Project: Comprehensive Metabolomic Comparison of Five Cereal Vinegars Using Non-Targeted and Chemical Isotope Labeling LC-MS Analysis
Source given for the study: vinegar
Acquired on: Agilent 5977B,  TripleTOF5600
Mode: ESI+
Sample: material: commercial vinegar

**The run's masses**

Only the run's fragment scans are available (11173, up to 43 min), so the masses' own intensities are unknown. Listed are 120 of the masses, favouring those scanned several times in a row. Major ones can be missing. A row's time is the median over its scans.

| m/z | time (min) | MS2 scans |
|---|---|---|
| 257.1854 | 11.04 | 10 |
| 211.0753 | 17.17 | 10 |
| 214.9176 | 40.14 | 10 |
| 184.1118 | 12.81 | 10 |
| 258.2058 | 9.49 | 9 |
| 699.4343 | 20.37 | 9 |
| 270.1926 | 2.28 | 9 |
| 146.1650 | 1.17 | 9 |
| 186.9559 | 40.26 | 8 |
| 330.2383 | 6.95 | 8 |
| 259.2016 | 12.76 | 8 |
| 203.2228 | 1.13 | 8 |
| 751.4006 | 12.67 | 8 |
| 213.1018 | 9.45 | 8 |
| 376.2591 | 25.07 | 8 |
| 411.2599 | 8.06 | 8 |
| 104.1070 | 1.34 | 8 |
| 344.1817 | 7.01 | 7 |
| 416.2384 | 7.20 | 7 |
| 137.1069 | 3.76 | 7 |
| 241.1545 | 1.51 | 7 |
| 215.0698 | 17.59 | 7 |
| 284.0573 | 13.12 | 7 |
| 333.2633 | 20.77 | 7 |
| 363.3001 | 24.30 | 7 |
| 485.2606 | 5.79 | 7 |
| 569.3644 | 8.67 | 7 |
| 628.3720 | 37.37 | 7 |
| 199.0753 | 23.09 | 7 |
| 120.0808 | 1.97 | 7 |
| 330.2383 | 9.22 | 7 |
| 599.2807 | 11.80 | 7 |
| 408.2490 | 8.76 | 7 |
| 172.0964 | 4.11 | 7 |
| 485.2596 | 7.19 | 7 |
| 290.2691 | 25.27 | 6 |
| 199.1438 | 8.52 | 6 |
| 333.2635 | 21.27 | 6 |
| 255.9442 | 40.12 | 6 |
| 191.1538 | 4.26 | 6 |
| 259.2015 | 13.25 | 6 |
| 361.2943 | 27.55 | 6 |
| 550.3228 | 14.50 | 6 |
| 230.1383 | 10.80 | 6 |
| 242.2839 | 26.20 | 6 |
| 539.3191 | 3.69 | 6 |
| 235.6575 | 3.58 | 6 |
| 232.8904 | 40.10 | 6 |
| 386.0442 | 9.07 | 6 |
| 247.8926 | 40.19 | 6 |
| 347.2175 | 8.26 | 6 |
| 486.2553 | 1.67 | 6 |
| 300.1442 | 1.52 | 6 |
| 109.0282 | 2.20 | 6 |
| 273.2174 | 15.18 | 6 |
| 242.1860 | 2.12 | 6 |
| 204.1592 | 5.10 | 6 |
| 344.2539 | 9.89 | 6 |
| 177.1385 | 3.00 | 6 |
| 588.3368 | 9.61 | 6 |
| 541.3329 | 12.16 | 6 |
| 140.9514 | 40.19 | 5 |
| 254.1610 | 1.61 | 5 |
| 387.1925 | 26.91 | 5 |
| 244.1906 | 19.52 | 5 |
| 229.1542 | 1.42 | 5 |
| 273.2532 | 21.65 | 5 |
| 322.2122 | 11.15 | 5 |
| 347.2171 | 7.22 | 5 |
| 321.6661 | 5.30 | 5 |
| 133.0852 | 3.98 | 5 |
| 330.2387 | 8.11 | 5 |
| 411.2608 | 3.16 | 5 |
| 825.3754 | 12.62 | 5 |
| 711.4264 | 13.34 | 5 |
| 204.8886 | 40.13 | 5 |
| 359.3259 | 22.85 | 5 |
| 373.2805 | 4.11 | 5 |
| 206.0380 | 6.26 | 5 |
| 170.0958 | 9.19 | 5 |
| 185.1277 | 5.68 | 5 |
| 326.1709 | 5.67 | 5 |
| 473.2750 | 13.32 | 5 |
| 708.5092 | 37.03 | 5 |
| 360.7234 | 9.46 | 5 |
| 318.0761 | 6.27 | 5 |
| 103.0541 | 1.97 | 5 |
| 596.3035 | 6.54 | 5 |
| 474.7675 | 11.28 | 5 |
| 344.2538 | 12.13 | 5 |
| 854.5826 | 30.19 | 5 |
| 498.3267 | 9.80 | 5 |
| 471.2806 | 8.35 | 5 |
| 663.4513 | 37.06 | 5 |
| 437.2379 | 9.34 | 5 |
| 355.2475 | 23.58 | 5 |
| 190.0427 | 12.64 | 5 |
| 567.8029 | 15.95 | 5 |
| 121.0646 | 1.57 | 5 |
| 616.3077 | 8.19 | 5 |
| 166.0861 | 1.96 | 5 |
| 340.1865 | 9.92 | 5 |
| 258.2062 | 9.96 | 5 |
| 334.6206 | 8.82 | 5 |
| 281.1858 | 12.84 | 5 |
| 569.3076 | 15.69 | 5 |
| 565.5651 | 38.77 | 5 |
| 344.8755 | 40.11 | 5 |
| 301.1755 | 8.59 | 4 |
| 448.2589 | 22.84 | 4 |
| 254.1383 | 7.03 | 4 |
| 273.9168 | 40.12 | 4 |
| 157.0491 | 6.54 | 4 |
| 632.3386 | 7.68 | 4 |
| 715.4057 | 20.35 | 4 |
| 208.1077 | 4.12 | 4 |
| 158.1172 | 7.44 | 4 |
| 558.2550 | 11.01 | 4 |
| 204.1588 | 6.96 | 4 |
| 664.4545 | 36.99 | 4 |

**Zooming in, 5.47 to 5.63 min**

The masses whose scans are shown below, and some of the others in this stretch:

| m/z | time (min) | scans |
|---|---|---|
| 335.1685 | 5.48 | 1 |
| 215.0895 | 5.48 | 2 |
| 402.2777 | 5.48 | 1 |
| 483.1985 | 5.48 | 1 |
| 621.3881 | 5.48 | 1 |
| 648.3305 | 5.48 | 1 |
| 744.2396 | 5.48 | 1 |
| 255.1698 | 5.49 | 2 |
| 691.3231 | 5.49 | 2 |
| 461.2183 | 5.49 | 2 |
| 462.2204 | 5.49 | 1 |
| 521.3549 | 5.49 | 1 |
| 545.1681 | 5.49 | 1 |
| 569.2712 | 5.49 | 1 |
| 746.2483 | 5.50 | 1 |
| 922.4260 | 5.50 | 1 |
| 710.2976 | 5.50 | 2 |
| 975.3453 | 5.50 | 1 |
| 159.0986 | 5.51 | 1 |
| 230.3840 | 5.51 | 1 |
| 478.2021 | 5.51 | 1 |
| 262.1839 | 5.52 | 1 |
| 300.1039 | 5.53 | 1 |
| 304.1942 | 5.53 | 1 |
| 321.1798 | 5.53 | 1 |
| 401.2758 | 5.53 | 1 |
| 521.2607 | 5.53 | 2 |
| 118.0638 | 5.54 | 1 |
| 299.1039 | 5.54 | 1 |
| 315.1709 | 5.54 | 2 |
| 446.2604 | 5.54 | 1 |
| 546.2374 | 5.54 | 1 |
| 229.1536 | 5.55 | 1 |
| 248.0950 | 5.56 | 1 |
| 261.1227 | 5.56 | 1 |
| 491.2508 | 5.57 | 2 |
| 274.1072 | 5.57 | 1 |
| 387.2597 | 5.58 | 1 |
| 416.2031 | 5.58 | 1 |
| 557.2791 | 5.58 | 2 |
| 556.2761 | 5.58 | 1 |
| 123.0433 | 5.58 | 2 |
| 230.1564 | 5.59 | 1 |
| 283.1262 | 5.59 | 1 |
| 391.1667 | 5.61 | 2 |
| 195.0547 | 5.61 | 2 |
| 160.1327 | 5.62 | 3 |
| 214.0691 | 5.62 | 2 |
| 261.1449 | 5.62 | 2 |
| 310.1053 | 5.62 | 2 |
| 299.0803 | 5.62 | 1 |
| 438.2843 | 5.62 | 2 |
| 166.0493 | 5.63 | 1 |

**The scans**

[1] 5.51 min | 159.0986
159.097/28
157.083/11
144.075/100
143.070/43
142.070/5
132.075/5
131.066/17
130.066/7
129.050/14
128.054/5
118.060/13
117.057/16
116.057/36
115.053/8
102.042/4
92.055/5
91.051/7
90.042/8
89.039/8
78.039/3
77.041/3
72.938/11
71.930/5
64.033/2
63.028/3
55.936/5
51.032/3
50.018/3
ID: Ion formula probably C11H12N+. What was isolated is the M+1 isotope of that ion.

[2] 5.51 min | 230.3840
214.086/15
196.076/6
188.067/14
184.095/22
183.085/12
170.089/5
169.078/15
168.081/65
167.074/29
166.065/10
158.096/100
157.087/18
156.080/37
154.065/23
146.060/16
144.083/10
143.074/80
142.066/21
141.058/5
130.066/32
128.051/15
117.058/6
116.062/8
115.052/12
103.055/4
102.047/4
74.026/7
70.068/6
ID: Unknown.

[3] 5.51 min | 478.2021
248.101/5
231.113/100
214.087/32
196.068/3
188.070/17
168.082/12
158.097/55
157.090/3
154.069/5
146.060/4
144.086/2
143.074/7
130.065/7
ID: Fragments with one fitting formula: 158.097 C11H12N+, 130.065 C9H8N+.

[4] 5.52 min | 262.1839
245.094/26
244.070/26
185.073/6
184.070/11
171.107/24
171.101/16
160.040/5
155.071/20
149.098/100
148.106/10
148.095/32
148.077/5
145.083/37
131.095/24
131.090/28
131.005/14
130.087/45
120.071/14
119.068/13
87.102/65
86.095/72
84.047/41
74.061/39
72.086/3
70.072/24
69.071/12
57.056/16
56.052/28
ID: Fragments with one fitting formula: 130.087 C6H12NO2+, 86.095 C5H12N+, 74.061 C3H8NO+, 69.071 C5H9+. Commonly read as 86.095 (leucine or isoleucine immonium), though other structures fit.

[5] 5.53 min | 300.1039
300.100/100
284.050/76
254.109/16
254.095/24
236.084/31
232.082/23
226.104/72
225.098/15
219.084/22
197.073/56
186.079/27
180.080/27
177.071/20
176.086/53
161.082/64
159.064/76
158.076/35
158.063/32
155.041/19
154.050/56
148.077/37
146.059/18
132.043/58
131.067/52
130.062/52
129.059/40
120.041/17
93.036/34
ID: Ion formula probably C16H15N2O4+. What was isolated is the M+1 isotope of that ion.

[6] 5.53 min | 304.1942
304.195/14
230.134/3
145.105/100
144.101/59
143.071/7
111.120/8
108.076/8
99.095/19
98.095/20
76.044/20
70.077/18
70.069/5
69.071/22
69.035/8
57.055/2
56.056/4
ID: Fragments with one fitting formula: 143.071 C7H11O3+, 98.095 C6H12N+, 69.071 C5H9+, 69.035 C4H5O+.

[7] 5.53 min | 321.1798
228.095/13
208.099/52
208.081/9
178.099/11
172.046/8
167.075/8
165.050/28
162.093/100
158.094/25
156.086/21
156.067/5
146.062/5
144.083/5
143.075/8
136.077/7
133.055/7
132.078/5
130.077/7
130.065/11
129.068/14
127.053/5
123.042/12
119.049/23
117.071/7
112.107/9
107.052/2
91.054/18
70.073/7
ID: Ion C17H25N2O4+, likely [M+H]+ of C17H24N2O4; structure open.

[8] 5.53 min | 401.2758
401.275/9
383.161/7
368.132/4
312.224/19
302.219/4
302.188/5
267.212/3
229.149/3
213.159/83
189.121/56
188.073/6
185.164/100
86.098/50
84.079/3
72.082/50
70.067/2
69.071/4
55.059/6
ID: Ion formula probably C19H37N4O5+. This spectrum alone may not be enough to confirm it. (p = 0.55).
Peak assignments:
m/z 185.164 C10H21N2O+
m/z 213.159 C11H21N2O2+
m/z 302.188 C17H24N3O2+
m/z 401.275 C19H37N4O5+ precursor

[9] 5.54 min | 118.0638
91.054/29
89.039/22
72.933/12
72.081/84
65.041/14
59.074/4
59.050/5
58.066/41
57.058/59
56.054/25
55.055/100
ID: Mass differences fit HCN to 91.054. Fragments with one fitting formula: 91.054 C7H7+, 59.050 C3H7O+, 55.055 C4H7+. Commonly read as 91.054 (benzyl or tropylium), though other structures fit.

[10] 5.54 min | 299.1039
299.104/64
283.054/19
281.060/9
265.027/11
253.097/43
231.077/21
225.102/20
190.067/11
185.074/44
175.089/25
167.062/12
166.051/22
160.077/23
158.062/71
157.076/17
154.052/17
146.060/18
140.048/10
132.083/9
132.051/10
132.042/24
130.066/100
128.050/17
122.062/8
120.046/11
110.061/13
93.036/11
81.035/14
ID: Ion C16H15N2O4+, likely [M+H]+ of C16H14N2O4; structure open. (p = 0.96).
Peak assignments:
m/z 110.061 C6H8NO+
m/z 128.050 C9H6N+
m/z 130.066 C9H8N+
m/z 146.060 C9H8NO+
m/z 154.052 C10H6N2+•
m/z 157.076 C10H9N2+
m/z 160.077 C10H10NO+
m/z 166.051 C8H8NO3+
m/z 167.062 C11H7N2+
m/z 190.067 C14H8N+
m/z 225.102 C14H13N2O+ loss of C2H2O3
m/z 231.077 C12H11N2O3+ loss of C4H4O
m/z 253.097 C15H13N2O2+ loss of CH2O2
m/z 299.104 C16H15N2O4+ precursor
Structure candidates for C16H14N2O4 [M+H]+, most likely first:
O=C(O)C1CC2(C(=O)Nc3ccccc32)C(c2ccco2)N1 (in silico) (0.13)
not listed (0.87)

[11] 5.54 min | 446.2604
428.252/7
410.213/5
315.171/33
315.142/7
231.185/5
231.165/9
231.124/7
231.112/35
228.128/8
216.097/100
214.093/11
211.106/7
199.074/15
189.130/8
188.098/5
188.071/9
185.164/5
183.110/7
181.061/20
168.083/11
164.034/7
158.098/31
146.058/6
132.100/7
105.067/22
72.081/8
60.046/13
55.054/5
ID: Ion formula probably C19H36N5O7+. This spectrum alone may not be enough to confirm it. (p = 0.59).
Peak assignments:
m/z 55.054 C4H7+
m/z 72.081 C4H10N+
m/z 105.067 C3H9N2O2+
m/z 158.098 C11H12N+
m/z 164.034 C8H6NO3+
m/z 181.061 C8H9N2O3+
m/z 183.110 C4H15N4O4+
m/z 188.071 C11H10NO2+
m/z 199.074 C11H9N3O+•
m/z 231.112 C13H15N2O2+
m/z 231.185 C15H23N2+
m/z 315.171 C18H23N2O3+
m/z 428.252 C19H34N5O6+ loss of H2O

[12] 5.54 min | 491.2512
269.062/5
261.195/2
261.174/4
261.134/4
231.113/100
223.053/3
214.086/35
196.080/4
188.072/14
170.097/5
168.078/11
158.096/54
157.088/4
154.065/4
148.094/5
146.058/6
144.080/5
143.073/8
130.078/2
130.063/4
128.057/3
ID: Fragments with one fitting formula: 170.097 C12H12N+, 158.096 C11H12N+.

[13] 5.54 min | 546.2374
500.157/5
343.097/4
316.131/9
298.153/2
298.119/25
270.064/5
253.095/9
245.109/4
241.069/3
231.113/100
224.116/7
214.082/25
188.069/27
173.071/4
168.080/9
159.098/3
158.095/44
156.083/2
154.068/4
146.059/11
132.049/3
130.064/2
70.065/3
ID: Ion C29H32N5O6+, likely [M+H]+ of C29H31N5O6; structure open. (p = 0.88). Likely class: Carboxylic acids and derivatives.
Peak assignments:
m/z 168.080 C12H10N+
m/z 173.071 C10H9N2O+
m/z 214.082 C8H12N3O4+
m/z 231.113 C13H15N2O2+
m/z 253.095 C10H13N4O4+
m/z 298.119 C16H16N3O3+

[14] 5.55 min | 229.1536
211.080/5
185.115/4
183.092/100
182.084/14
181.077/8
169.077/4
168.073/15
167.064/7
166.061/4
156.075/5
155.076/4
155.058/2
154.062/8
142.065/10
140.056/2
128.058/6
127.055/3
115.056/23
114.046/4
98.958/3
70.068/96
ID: Ion formula probably C11H21N2O3+. May be an in-source fragment. Much of the strong signal is not assigned to this ion.

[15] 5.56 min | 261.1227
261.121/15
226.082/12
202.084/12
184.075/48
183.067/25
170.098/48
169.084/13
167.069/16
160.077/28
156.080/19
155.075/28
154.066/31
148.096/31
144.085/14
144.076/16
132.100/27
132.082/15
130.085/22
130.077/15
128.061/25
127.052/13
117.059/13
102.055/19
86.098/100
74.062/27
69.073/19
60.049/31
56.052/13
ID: Mass differences fit C5H7NO3 to 132.082. Fragments with one fitting formula: 132.082 C9H10N+, 102.055 C4H8NO2+.

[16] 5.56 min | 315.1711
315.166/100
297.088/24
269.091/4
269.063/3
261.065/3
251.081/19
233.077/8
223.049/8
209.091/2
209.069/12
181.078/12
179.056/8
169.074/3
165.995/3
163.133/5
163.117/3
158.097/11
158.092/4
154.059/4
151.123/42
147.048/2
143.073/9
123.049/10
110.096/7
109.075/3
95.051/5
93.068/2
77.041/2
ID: Fragments with one fitting formula: 163.133 C8H19O3+, 158.097 C11H12N+, 151.123 C9H15N2+, 110.096 C7H12N+.

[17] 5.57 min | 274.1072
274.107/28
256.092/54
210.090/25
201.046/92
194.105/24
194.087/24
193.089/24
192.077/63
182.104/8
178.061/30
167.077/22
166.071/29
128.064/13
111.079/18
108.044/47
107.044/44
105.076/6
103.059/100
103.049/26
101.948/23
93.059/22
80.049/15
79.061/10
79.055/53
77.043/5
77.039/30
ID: Ion C15H16NO4+, likely [M+H]+ of C15H15NO4; structure open. Much of the strong signal is not assigned to this ion.

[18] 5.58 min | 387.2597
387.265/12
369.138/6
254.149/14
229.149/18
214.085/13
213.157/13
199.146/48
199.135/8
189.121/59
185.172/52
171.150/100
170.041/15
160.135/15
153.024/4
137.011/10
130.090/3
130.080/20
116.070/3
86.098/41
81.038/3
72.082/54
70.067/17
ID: Fragments with one fitting formula: 171.150 C9H19N2O+, 72.082 C4H10N+.

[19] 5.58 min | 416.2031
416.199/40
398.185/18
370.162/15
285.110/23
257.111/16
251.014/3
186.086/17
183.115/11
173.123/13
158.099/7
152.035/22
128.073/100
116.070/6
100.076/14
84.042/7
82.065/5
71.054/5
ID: Mass differences fit C2H6O to 370.162. Fragments with one fitting formula: 116.070 C5H10NO2+, 82.065 C5H8N+.

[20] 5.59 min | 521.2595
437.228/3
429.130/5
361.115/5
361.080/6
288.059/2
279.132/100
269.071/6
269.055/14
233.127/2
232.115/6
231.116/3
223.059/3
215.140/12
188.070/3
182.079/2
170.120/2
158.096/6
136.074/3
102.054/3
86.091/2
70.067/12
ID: Ion C25H37N4O8+, likely [M+H]+ of C25H36N4O8; structure open. (p = 0.95).
Peak assignments:
m/z 158.096 C11H12N+
m/z 215.140 C10H19N2O3+
m/z 269.055 C14H9N2O4+
m/z 361.115 C16H17N4O6+

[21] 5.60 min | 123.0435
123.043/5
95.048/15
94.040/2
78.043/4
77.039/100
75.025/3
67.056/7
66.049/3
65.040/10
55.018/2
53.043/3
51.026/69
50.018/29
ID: Level 2: 4-hydroxybenzaldehyde | C7H6O2 | [M+H]+ | O=Cc1ccc(O)cc1. Compound class: Organooxygen compounds.
Peak assignments:
m/z 55.018 C3H3O+ loss of C4H4O
m/z 77.039 C6H5+ phenyl

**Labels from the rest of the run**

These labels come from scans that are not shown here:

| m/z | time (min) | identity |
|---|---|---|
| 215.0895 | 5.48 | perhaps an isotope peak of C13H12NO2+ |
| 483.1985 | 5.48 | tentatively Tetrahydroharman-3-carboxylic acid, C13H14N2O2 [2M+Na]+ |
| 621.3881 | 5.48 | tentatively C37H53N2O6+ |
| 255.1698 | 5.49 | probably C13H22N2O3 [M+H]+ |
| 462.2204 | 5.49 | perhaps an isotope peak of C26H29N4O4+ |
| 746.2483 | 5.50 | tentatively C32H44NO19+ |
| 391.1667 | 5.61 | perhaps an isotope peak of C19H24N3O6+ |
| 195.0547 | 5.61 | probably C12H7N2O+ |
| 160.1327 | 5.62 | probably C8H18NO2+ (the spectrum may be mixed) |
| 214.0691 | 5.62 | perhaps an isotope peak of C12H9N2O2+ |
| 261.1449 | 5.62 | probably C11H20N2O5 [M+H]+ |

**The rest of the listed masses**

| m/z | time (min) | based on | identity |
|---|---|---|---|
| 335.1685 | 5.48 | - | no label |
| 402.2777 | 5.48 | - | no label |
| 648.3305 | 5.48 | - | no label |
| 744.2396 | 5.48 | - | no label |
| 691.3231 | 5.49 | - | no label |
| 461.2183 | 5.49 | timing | probably [2M+H]+ of the molecule that gives 483.1985 (tentatively Tetrahydroharman-3-carboxylic acid) |
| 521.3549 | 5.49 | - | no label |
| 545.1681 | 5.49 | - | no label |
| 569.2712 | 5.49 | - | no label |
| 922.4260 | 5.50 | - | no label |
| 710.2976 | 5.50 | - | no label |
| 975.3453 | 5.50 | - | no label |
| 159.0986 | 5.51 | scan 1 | perhaps an isotope peak of C11H12N+ |
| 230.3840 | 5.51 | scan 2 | no label |
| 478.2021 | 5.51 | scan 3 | no label |
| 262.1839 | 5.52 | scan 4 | no label |
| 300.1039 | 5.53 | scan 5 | perhaps an isotope peak of C16H15N2O4+ |
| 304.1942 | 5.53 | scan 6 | no label |
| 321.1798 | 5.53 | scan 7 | probably C17H24N2O4 [M+H]+ |
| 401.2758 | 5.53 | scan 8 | tentatively C19H37N4O5+ |
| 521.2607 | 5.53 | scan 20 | probably C25H36N4O8 [M+H]+ |
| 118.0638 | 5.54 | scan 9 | no label |
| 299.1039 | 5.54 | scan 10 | probably C16H14N2O4 [M+H]+ |
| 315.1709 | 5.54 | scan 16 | no label |
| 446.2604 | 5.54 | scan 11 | tentatively C19H36N5O7+ |
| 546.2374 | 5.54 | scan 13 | probably C29H31N5O6 [M+H]+ |
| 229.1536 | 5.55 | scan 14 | tentatively C11H21N2O3+ (the spectrum may be mixed) |
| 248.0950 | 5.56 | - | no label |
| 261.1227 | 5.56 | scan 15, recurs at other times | no label (perhaps background, or a peak's tail) |
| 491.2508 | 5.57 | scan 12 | no label |
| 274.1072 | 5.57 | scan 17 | probably C15H15NO4 [M+H]+ (the spectrum may be mixed) |
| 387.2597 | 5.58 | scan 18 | no label |
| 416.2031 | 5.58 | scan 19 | no label |
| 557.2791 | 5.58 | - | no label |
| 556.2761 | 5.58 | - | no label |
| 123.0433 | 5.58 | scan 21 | putatively 4-hydroxybenzaldehyde, C7H6O2 [M+H]+ |
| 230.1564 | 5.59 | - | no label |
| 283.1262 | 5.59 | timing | probably [M+Na]+ of the molecule that gives 261.1449 (C11H20N2O5) |
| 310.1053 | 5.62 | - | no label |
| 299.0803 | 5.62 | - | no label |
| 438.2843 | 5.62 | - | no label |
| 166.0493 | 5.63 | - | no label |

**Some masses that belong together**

- At 5.48 min, 2 masses probably come from one molecule, tentatively Tetrahydroharman-3-carboxylic acid (C13H14N2O2): 483.1985 [2M+Na]+ and 461.2183 [2M+H]+.
- At 5.62 min, 2 masses probably come from one molecule, C11H20N2O5: 261.1449 [M+H]+ and 283.1262 [M+Na]+.